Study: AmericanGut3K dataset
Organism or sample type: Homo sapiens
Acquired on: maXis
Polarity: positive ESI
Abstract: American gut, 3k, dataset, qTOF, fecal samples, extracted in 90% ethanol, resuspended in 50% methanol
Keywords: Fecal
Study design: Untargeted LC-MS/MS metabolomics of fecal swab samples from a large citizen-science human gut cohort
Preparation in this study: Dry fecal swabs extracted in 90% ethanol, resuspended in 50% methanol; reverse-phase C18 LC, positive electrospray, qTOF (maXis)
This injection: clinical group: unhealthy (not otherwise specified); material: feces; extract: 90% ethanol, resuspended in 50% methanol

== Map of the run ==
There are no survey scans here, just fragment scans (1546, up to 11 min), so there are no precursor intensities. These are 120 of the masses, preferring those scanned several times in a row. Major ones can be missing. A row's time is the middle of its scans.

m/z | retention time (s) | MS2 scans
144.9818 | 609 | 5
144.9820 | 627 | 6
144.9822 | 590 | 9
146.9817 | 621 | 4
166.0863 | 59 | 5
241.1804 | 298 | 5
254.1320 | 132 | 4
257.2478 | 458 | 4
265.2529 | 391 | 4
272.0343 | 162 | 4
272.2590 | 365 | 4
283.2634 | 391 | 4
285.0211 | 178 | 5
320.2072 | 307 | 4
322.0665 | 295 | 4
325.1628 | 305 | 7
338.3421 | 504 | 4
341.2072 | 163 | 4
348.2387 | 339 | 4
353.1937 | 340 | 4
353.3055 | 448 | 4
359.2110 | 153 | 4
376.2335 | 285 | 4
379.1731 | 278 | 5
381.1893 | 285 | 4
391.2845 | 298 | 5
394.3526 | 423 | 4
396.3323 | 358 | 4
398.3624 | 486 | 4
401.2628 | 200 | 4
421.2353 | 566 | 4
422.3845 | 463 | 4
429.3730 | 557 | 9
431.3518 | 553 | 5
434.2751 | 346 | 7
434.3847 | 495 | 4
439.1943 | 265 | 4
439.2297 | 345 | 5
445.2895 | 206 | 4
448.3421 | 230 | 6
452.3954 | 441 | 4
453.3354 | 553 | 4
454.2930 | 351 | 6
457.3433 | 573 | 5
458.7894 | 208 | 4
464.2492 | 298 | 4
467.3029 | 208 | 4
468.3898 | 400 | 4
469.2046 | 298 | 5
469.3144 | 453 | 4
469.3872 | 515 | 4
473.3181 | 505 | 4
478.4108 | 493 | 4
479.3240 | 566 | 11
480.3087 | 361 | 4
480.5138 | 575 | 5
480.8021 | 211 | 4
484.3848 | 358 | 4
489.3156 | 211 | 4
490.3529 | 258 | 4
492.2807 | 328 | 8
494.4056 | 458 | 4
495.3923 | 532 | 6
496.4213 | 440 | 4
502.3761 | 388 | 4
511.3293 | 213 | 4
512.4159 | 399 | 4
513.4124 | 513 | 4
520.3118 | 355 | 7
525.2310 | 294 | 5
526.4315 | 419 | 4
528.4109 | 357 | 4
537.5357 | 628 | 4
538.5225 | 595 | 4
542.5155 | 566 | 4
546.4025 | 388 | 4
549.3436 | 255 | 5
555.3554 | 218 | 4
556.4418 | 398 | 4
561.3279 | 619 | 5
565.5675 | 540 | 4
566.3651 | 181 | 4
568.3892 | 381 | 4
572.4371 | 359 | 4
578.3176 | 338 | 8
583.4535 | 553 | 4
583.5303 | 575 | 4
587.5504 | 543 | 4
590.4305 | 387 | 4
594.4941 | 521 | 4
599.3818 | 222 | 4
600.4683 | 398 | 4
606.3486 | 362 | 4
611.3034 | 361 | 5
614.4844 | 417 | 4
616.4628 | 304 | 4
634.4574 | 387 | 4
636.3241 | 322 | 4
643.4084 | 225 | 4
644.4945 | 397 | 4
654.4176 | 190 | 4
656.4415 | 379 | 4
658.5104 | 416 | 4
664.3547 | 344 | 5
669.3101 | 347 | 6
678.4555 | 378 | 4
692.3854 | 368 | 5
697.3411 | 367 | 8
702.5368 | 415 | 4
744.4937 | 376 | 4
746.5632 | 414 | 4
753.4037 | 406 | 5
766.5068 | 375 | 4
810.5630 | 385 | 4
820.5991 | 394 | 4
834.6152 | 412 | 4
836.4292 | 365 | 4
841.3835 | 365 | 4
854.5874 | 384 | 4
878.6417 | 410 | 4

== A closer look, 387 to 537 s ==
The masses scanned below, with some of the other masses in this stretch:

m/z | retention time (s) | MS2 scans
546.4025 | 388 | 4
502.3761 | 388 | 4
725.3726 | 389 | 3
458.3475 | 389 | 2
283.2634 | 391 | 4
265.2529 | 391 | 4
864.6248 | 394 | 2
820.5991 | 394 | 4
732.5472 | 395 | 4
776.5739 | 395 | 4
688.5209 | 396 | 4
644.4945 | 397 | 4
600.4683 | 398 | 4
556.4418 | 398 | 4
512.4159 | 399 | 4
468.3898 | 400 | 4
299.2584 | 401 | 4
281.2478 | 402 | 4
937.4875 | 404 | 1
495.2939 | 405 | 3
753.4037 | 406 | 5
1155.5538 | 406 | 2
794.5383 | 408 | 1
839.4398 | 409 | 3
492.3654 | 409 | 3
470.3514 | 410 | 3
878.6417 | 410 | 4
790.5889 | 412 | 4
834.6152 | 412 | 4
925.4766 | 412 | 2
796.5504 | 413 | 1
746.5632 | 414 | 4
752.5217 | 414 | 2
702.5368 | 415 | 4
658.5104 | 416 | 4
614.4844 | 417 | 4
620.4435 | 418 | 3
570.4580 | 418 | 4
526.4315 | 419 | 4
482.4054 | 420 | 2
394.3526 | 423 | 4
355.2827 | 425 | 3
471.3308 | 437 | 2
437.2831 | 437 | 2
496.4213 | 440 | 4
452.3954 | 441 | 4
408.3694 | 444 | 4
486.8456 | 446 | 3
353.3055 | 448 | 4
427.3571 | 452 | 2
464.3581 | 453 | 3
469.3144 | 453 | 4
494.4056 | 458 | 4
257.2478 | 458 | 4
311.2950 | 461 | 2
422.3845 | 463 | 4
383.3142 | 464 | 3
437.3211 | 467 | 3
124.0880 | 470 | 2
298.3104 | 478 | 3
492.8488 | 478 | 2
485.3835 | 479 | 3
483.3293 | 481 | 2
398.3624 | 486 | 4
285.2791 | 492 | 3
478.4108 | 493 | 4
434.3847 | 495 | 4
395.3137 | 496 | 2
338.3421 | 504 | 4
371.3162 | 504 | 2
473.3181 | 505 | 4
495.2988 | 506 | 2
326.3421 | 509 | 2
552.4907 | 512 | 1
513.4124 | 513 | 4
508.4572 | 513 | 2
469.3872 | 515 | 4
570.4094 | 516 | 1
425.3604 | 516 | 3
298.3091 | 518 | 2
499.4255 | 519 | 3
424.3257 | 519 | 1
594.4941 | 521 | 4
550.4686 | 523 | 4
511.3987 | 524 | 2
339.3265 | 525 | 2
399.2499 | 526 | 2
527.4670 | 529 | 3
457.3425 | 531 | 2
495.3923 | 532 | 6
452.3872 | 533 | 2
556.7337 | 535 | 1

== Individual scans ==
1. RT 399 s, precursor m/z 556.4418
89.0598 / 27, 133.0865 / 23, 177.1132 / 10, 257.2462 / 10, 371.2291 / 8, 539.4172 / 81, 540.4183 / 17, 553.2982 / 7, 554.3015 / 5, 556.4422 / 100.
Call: Tentatively Octaethylene glycol monododecyl ether, CCCCCCCCCCCCOCCOCCOCCOCCOCCOCCOCCOCCO or a related isomer (C28H58O9, [M+NH4]+).
Peaks: m/z 556.4422 C28H62NO9+ precursor; m/z 539.4172 C28H59O9+ (NH3 lost); m/z 371.2291 C16H35O9+; m/z 257.2462 C16H33O2+; m/z 89.0598 C4H9O2+

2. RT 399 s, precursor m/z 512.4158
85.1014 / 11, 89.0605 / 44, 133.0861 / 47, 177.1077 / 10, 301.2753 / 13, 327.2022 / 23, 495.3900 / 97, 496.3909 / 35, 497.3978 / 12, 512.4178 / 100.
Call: Tentatively Dodecylheptaglycol, CCCCCCCCCCCCOCCOCCOCCOCCOCCOCCOCCO or a related isomer (C26H54O8, [M+NH4]+). Likely class: Organooxygen compounds.
Peaks: m/z 512.4178 C26H58NO8+ precursor; m/z 495.3900 C26H55O8+ (NH3 lost); m/z 327.2022 C14H31O8+; m/z 89.0605 C4H9O2+; m/z 85.1014 C6H13+

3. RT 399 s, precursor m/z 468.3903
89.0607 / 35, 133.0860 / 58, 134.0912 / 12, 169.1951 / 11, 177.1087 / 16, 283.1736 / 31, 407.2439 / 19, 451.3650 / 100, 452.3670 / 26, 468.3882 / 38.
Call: Best ion formula, uncertain: C24H54NO7+. A better scan would help confirm this.

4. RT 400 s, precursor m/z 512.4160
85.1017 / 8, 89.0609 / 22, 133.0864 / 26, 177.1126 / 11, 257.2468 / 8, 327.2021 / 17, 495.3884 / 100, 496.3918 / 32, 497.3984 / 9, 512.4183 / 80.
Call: Tentatively Dodecylheptaglycol, CCCCCCCCCCCCOCCOCCOCCOCCOCCOCCOCCO or a related isomer (C26H54O8, [M+NH4]+). Likely class: Organooxygen compounds.
Peaks: m/z 512.4183 C26H58NO8+ precursor; m/z 495.3884 C26H55O8+ (NH3 lost); m/z 327.2021 C14H31O8+; m/z 257.2468 C16H33O2+; m/z 85.1017 C6H13+

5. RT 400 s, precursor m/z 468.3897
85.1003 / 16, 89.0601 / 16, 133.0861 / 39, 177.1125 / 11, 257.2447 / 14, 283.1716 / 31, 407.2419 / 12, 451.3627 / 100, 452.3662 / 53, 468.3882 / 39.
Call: Tentatively Hexaethylene glycol monododecyl ether, CCCCCCCCCCCCOCCOCCOCCOCCOCCOCCO or a related isomer (C24H50O7, [M+NH4]+). Likely class: Organooxygen compounds.
Peaks: m/z 468.3882 C24H54NO7+ precursor; m/z 451.3627 C24H51O7+ (NH3 lost); m/z 85.1003 C6H13+

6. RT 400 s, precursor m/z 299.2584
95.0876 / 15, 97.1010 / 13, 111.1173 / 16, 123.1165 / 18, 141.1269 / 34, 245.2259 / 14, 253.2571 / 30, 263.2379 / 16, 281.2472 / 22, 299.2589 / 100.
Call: C18H35O3+; most likely C18H34O3 as [M+H]+. No structure assigned.
Peaks: m/z 299.2589 C18H35O3+ precursor; m/z 281.2472 C18H33O2+ (H2O lost); m/z 263.2379 C18H31O+ (2 H2O lost); m/z 245.2259 C18H29+ (3 H2O lost); m/z 141.1269 C9H17O+; m/z 123.1165 C9H15+; m/z 111.1173 C8H15+; m/z 97.1010 C7H13+
Structure candidates for C18H34O3 [M+H]+, most likely first: 10-Oxooctadecanoic acid, CCCCCCCCC(=O)CCCCCCCCC(=O)O 0.26; FA 18:1+1O, CCCCCCCCC1OC1CCCCCCCC(=O)O 0.05; other 0.69

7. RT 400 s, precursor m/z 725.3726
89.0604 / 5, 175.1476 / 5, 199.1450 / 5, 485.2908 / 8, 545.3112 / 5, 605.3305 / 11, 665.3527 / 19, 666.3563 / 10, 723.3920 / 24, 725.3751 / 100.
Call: Best ion formula, uncertain: C35H58NaO14+. A better scan would help confirm this.
Peaks: m/z 725.3751 C35H58NaO14+ precursor; m/z 175.1476 C13H19+; m/z 89.0604 C4H9O2+

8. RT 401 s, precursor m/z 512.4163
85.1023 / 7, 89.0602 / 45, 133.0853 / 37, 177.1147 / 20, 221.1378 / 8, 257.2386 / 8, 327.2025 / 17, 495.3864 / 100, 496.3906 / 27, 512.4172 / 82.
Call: Tentatively Dodecylheptaglycol, CCCCCCCCCCCCOCCOCCOCCOCCOCCOCCOCCO or a related isomer (C26H54O8, [M+NH4]+). Likely class: Organooxygen compounds.
Peaks: m/z 512.4172 C26H58NO8+ precursor; m/z 495.3864 C26H55O8+ (NH3 lost); m/z 327.2025 C14H31O8+; m/z 221.1378 C10H21O5+; m/z 89.0602 C4H9O2+

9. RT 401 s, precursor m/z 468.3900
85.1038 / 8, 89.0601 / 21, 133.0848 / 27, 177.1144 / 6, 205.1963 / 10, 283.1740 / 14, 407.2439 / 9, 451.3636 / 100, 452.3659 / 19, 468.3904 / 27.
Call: Tentatively Hexaethylene glycol monododecyl ether, CCCCCCCCCCCCOCCOCCOCCOCCOCCOCCO or a related isomer (C24H50O7, [M+NH4]+). Likely class: Organooxygen compounds.
Peaks: m/z 468.3904 C24H54NO7+ precursor; m/z 451.3636 C24H51O7+ (NH3 lost); m/z 283.1740 C12H27O7+

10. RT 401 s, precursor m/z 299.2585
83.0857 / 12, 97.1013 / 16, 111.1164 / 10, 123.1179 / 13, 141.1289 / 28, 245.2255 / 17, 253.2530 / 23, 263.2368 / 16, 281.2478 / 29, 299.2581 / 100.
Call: C18H35O3+; most likely C18H34O3 as [M+H]+. No structure assigned. Likely class: Fatty Acyls.
Peaks: m/z 299.2581 C18H35O3+ precursor; m/z 281.2478 C18H33O2+ (H2O lost); m/z 263.2368 C18H31O+ (2 H2O lost); m/z 253.2530 C17H33O+ (CH2O2 lost); m/z 245.2255 C18H29+ (3 H2O lost); m/z 111.1164 C8H15+; m/z 97.1013 C7H13+; m/z 83.0857 C6H11+
Structure candidates for C18H34O3 [M+H]+, most likely first: 10-Oxooctadecanoic acid, CCCCCCCCC(=O)CCCCCCCCC(=O)O 0.26; FA 18:1+1O, CCCCCCCCC1OC1CCCCCCCC(=O)O 0.05; other 0.69

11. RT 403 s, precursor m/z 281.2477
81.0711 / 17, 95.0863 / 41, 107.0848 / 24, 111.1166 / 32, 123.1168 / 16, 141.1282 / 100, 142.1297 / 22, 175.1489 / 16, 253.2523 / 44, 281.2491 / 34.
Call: Comes out with scan 6, and the two masses fit one molecule, C18H34O3, as [M+H]+ there and [M+H-H2O]+ here. So this ion is probably C18H33O2+.
Peaks: m/z 281.2491 C18H33O2+ precursor; m/z 253.2523 C17H33O+ (CO lost); m/z 123.1168 C9H15+; m/z 111.1166 C8H15+; m/z 107.0848 C8H11+; m/z 95.0863 C7H11+

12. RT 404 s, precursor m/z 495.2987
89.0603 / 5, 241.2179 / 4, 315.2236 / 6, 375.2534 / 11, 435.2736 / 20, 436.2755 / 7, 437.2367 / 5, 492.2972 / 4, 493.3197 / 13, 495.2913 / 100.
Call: Best ion formula, uncertain: C27H43O8+. A better scan would help confirm this.

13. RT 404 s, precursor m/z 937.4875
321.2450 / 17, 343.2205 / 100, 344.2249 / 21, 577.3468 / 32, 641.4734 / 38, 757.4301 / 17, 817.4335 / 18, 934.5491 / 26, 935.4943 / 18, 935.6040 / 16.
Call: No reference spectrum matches. Formula: undetermined.

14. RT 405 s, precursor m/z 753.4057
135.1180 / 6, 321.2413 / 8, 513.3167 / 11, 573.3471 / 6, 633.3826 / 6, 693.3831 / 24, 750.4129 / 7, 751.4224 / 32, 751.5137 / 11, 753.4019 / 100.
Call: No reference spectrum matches. Formula: undetermined. Losses from the precursor: C2H4O2 to 693.3831.

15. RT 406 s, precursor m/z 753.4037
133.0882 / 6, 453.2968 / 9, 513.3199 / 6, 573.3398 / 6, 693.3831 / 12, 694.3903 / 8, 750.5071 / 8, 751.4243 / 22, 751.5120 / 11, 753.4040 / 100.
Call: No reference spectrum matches. Formula: undetermined. Losses from the precursor: C2H4O2 to 693.3831, C6H12O6 to 573.3398.

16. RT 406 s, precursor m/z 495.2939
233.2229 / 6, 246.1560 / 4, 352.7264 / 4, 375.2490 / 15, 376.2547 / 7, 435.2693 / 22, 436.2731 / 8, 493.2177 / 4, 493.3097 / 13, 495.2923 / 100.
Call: Best ion formula, uncertain: C25H44NaO8+. A better scan would help confirm this.

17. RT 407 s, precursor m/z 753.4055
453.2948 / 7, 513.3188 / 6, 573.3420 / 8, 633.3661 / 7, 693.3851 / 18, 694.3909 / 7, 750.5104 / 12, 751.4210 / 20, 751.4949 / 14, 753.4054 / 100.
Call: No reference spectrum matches. Formula: undetermined. Losses from the precursor: C2H4O2 to 693.3851, C6H12O6 to 573.3420.

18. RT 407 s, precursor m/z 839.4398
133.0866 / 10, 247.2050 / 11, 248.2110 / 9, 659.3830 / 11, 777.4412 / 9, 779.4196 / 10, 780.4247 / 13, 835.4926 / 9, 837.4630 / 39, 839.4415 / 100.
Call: Best ion formula, uncertain: C41H68NaO16+. A better scan would help confirm this.
Peaks: m/z 839.4415 C41H68NaO16+ precursor; m/z 777.4412 C40H66NaO13+ (CH2O3 lost); m/z 659.3830 C30H59O15+; m/z 247.2050 C17H27O+

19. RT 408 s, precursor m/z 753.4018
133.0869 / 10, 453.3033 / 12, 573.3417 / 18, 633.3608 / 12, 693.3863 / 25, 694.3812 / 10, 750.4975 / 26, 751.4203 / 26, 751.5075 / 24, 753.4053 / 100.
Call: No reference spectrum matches. Formula: undetermined.

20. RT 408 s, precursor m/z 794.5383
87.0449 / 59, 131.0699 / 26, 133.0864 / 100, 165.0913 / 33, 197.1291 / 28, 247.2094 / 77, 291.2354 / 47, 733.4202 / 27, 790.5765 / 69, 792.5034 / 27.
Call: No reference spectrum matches. Formula: undetermined. By mass alone: 87.0449 C4H7O2+.

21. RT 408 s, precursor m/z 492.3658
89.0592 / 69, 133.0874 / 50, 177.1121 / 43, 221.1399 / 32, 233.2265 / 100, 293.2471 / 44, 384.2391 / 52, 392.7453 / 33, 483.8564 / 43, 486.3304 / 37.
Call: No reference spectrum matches. Formula: undetermined. By mass alone: 89.0592 C4H9O2+. Possible markers: 89.0592 (polyethylene glycol unit).

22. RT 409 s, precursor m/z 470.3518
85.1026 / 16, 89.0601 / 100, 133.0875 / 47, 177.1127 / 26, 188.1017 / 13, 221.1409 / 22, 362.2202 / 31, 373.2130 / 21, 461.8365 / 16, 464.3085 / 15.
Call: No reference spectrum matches. Formula: undetermined. By mass alone: 89.0601 C4H9O2+. Possible markers: 89.0601 (polyethylene glycol unit).

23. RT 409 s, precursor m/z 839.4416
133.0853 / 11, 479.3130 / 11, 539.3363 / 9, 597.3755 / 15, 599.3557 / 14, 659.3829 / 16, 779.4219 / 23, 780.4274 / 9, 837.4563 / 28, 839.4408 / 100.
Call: Best ion formula, uncertain: C41H68NaO16+. A better scan would help confirm this.
Peaks: m/z 839.4408 C41H68NaO16+ precursor; m/z 659.3829 C30H59O15+; m/z 599.3557 C33H52NaO8+; m/z 597.3755 C34H54NaO7+; m/z 539.3363 C31H48NaO6+; m/z 479.3130 C29H44NaO4+

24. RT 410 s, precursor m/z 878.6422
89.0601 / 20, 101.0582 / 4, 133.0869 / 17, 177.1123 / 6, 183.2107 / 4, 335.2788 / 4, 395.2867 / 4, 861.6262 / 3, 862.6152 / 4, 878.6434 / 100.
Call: Best ion formula, uncertain: C43H92NO16+.

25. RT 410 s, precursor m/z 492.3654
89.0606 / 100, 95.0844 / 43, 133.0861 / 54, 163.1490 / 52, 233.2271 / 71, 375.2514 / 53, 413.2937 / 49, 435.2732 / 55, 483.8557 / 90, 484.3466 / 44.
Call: Best ion formula, uncertain: C29H50NO5+. This spectrum alone may not be enough to confirm it.

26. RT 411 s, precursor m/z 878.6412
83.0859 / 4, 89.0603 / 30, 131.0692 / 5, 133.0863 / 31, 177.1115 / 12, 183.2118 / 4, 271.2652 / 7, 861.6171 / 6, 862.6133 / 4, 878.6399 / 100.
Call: Best ion formula, uncertain: C43H92NO16+.
Peaks: m/z 878.6399 C43H92NO16+ precursor; m/z 862.6133 C42H88NO16+ (CH4 lost); m/z 861.6171 C43H89O16+ (NH3 lost); m/z 131.0692 C6H11O3+; m/z 89.0603 C4H9O2+; m/z 83.0859 C6H11+
Structure candidates for C43H88O16 [M+NH4]+, most likely first: CCCCCCCCCCCCCOCCOCCOCCOCCOCCOCCOCCOCCOCCOCCOCCOCCOCCOCCOCCO 0.29; other 0.71

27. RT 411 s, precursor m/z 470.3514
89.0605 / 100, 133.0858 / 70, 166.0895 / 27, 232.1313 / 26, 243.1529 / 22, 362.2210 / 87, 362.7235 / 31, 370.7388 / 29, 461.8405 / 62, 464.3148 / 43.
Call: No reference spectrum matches. Formula: undetermined. By mass alone: 89.0605 C4H9O2+. Possible markers: 89.0605 (polyethylene glycol unit).

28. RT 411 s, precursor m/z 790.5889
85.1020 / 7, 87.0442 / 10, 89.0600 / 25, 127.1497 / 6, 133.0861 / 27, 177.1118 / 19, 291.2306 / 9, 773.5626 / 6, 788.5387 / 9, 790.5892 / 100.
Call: Best ion formula, uncertain: C39H84NO14+.
Peaks: m/z 790.5892 C39H84NO14+ precursor; m/z 773.5626 C39H81O14+ (NH3 lost); m/z 291.2306 C19H31O2+; m/z 89.0600 C4H9O2+; m/z 87.0442 C4H7O2+; m/z 85.1020 C6H13+

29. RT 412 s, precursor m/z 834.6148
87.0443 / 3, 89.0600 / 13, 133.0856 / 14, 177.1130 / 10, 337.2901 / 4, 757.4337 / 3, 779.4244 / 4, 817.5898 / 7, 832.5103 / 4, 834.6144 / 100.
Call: Best ion formula, uncertain: C41H88NO15+.
Peaks: m/z 834.6144 C41H88NO15+ precursor; m/z 817.5898 C41H85O15+ (NH3 lost); m/z 337.2901 C25H37+; m/z 89.0600 C4H9O2+; m/z 87.0443 C4H7O2+
Structure candidates for C41H84O15 [M+NH4]+, most likely first: CCCCCCCCCCCCCOCCOCCOCCOCCOCCOCCOCCOCCOCCOCCOCCOCCOCCOCCO 0.31; CC(C)CCCCCCCCCCOCCOCCOCCOCCOCCOCCOCCOCCOCCOCCOCCOCCOCCOCCO 0.05; other 0.64

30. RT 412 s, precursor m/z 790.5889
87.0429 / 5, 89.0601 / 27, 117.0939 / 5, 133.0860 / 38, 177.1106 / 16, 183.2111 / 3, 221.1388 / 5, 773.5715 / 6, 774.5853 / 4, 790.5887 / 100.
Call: C39H84NO14+; most likely C39H80O14 as [M+NH4]+. No structure assigned. Likely class: Organooxygen compounds.
Peaks: m/z 790.5887 C39H84NO14+ precursor; m/z 221.1388 C10H21O5+; m/z 183.2111 C13H27+; m/z 89.0601 C4H9O2+; m/z 87.0429 C4H7O2+
Structure candidates for C39H80O14 [M+NH4]+, most likely first: CCCCCCCCCCCCCOCCOCCOCCOCCOCCOCCOCCOCCOCCOCCOCCOCCOCCO 0.37; CC(C)CCCCCCCCCCOCCOCCOCCOCCOCCOCCOCCOCCOCCOCCOCCOCCOCCO 0.06; other 0.57

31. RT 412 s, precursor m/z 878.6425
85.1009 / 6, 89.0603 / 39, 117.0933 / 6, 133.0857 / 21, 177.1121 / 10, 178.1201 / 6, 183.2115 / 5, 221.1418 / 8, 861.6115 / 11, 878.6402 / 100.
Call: Best ion formula, uncertain: C43H92NO16+.
Peaks: m/z 878.6402 C43H92NO16+ precursor; m/z 861.6115 C43H89O16+ (NH3 lost); m/z 221.1418 C13H19NO2+•; m/z 183.2115 C13H27+; m/z 89.0603 C4H9O2+; m/z 85.1009 C6H13+

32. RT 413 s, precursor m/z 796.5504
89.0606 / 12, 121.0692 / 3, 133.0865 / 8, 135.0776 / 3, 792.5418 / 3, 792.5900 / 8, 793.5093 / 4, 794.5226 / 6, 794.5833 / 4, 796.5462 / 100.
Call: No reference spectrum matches. Formula: undetermined.

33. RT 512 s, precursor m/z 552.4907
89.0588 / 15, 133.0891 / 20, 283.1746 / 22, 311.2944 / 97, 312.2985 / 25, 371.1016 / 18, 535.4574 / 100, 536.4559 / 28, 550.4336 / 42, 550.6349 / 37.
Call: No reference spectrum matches. Formula: undetermined. By mass alone: 89.0588 C4H9O2+.

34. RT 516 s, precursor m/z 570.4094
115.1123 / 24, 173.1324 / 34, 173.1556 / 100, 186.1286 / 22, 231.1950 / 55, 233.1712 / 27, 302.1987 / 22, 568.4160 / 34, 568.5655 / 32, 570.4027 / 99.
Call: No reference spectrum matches. Formula: undetermined. By mass alone: 173.1324 C13H17+, 115.1123 C7H15O+.

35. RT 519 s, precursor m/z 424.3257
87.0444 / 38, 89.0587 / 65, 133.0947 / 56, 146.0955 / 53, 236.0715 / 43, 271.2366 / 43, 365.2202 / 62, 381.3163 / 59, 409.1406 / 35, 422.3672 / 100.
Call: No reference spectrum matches. Formula: undetermined. By mass alone: 146.0955 C10H12N+, 89.0587 C4H9O2+, 87.0444 C4H7O2+. Possible markers: 89.0587 (polyethylene glycol unit).

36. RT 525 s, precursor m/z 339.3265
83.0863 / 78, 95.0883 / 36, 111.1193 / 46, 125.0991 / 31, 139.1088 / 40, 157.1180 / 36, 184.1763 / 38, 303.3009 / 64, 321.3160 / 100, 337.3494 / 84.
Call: Best ion formula, uncertain: C22H43O2+.

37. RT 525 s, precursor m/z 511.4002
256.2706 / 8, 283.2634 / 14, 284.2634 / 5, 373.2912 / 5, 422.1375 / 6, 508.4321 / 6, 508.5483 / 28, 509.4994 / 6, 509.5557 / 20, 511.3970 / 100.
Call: Best ion formula, uncertain: C28H56NaO6+. A better scan would help confirm this.

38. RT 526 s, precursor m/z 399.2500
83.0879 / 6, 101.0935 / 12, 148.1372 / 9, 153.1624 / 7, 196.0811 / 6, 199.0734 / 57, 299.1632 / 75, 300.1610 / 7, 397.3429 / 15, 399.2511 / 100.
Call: Best ion formula, uncertain: C18H40O7P+. A better scan would help confirm this.

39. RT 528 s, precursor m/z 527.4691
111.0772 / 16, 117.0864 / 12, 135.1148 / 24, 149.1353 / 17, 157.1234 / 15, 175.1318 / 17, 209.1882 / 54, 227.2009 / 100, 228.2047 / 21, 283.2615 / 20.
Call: Best ion formula, uncertain: C32H63O5+. A better scan would help confirm this.
Peaks: m/z 283.2615 C18H35O2+; m/z 227.2009 C14H27O2+; m/z 209.1882 C14H25O+; m/z 175.1318 C9H19O3+

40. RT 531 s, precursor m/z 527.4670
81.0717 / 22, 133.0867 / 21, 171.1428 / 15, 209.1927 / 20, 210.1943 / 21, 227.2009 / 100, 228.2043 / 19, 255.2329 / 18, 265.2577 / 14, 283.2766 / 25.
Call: Best ion formula, uncertain: C32H63O5+. Some main peaks are unassigned, so the spectrum may be mixed.

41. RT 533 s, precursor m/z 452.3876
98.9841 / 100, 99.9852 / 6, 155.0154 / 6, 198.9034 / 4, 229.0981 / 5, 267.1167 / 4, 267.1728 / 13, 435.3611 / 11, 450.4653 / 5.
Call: Best ion formula, uncertain: C24H55NO4P+. Another ion of the same compound would help confirm this.
Peaks: m/z 435.3611 C24H52O4P+ (NH3 lost); m/z 267.1728 C12H28O4P+; m/z 98.9841 H4O4P+

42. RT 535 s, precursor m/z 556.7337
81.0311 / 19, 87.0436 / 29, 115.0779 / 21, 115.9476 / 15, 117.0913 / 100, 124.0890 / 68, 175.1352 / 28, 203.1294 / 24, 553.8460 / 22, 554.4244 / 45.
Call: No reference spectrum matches. Formula: undetermined. By mass alone: 117.0913 C6H13O2+, 87.0436 C4H7O2+.

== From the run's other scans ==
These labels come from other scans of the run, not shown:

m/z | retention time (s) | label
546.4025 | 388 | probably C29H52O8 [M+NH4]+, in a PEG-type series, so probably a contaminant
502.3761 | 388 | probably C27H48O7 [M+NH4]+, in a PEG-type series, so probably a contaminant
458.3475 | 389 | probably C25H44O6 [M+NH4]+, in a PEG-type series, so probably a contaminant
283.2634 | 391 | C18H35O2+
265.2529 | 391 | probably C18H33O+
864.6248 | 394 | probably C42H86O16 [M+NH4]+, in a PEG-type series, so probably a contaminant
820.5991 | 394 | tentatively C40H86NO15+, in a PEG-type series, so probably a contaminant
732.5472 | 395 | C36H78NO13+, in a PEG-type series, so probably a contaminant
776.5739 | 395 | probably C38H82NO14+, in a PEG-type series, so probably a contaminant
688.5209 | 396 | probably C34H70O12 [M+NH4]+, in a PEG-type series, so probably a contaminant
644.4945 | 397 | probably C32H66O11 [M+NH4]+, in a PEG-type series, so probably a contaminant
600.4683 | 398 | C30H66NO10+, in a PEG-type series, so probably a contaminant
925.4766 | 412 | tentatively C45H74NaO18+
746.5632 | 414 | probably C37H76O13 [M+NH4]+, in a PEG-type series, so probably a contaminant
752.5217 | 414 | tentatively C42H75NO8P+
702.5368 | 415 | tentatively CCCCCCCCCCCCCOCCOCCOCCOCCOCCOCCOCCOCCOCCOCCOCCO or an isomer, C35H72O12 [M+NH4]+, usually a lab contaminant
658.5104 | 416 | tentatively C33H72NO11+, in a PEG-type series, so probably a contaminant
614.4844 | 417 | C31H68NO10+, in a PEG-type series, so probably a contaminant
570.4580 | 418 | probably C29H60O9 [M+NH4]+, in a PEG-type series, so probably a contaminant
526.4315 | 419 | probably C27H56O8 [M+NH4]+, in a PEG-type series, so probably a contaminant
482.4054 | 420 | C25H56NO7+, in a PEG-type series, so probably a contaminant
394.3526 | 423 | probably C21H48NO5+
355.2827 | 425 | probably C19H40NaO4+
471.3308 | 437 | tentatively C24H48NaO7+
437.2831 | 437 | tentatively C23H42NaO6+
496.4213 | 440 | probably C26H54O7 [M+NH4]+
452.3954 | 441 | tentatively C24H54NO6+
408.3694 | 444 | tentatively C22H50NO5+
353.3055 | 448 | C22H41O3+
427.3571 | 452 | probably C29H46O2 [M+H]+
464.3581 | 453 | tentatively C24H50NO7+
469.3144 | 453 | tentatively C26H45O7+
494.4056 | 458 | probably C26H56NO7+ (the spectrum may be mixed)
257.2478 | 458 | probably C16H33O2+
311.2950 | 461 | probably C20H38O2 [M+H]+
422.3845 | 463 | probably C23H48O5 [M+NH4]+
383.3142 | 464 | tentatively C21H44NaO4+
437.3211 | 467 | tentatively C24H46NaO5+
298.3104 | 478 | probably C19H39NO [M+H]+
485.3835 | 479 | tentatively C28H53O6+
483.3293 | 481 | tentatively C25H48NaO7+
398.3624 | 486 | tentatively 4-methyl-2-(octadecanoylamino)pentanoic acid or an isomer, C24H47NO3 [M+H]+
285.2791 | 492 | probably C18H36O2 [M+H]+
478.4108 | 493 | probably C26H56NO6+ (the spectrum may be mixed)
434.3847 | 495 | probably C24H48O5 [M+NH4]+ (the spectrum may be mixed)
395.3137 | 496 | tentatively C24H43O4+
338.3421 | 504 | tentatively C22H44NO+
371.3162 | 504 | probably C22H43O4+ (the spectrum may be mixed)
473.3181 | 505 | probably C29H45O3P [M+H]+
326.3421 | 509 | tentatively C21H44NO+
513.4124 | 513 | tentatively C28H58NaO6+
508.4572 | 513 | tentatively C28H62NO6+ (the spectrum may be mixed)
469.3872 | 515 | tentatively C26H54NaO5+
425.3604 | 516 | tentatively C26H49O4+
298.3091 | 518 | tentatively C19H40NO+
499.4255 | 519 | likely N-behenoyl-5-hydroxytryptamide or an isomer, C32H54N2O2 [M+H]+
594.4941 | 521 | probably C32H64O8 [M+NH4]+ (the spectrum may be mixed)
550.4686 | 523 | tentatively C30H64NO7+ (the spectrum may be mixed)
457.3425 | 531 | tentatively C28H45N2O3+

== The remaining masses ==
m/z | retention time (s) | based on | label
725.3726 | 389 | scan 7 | tentatively C35H58NaO14+
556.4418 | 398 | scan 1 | tentatively Octaethylene glycol monododecyl ether or an isomer, C28H58O9 [M+NH4]+, usually a lab contaminant
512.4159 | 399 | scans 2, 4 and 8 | tentatively Dodecylheptaglycol or an isomer, C26H54O8 [M+NH4]+, usually a lab contaminant
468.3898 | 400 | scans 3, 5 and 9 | tentatively Hexaethylene glycol monododecyl ether or an isomer, C24H50O7 [M+NH4]+, usually a lab contaminant
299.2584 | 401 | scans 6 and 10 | probably C18H34O3 [M+H]+
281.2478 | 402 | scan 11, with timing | probably [M+H-H2O]+ of the molecule that gives 299.2584 (C18H34O3)
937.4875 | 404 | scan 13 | unknown
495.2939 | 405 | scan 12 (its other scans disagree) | tentatively C27H43O8+
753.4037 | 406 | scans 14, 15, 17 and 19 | unknown
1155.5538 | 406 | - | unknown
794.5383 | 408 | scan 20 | unknown
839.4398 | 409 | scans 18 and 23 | tentatively C41H68NaO16+
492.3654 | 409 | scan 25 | tentatively C29H50NO5+
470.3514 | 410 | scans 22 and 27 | unknown
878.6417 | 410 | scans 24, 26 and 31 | tentatively C43H92NO16+, in a PEG-type series, so probably a contaminant
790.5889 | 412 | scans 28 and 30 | probably C39H80O14 [M+NH4]+, in a PEG-type series, so probably a contaminant
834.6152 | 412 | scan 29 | tentatively C41H88NO15+, in a PEG-type series, so probably a contaminant
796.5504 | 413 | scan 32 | unknown
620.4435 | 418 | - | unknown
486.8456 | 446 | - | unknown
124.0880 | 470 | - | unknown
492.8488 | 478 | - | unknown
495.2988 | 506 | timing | probably [M+Na]+ of the molecule that gives 473.3181 (C29H45O3P)
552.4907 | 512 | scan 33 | unknown
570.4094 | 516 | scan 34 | unknown
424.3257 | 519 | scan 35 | unknown
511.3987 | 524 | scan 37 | tentatively C28H56NaO6+
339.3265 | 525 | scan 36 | tentatively C22H43O2+
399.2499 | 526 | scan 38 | tentatively C18H40O7P+
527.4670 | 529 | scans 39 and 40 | tentatively C32H63O5+
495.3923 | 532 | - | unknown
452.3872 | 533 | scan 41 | tentatively C24H55NO4P+
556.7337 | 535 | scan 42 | unknown

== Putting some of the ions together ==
- At 401 s, 2 masses probably come from one molecule, C18H34O3: 299.2584 [M+H]+ and 281.2478 [M+H-H2O]+.
- At 505 s, 2 masses probably come from one molecule, C29H45O3P: 473.3181 [M+H]+ and 495.2988 [M+Na]+.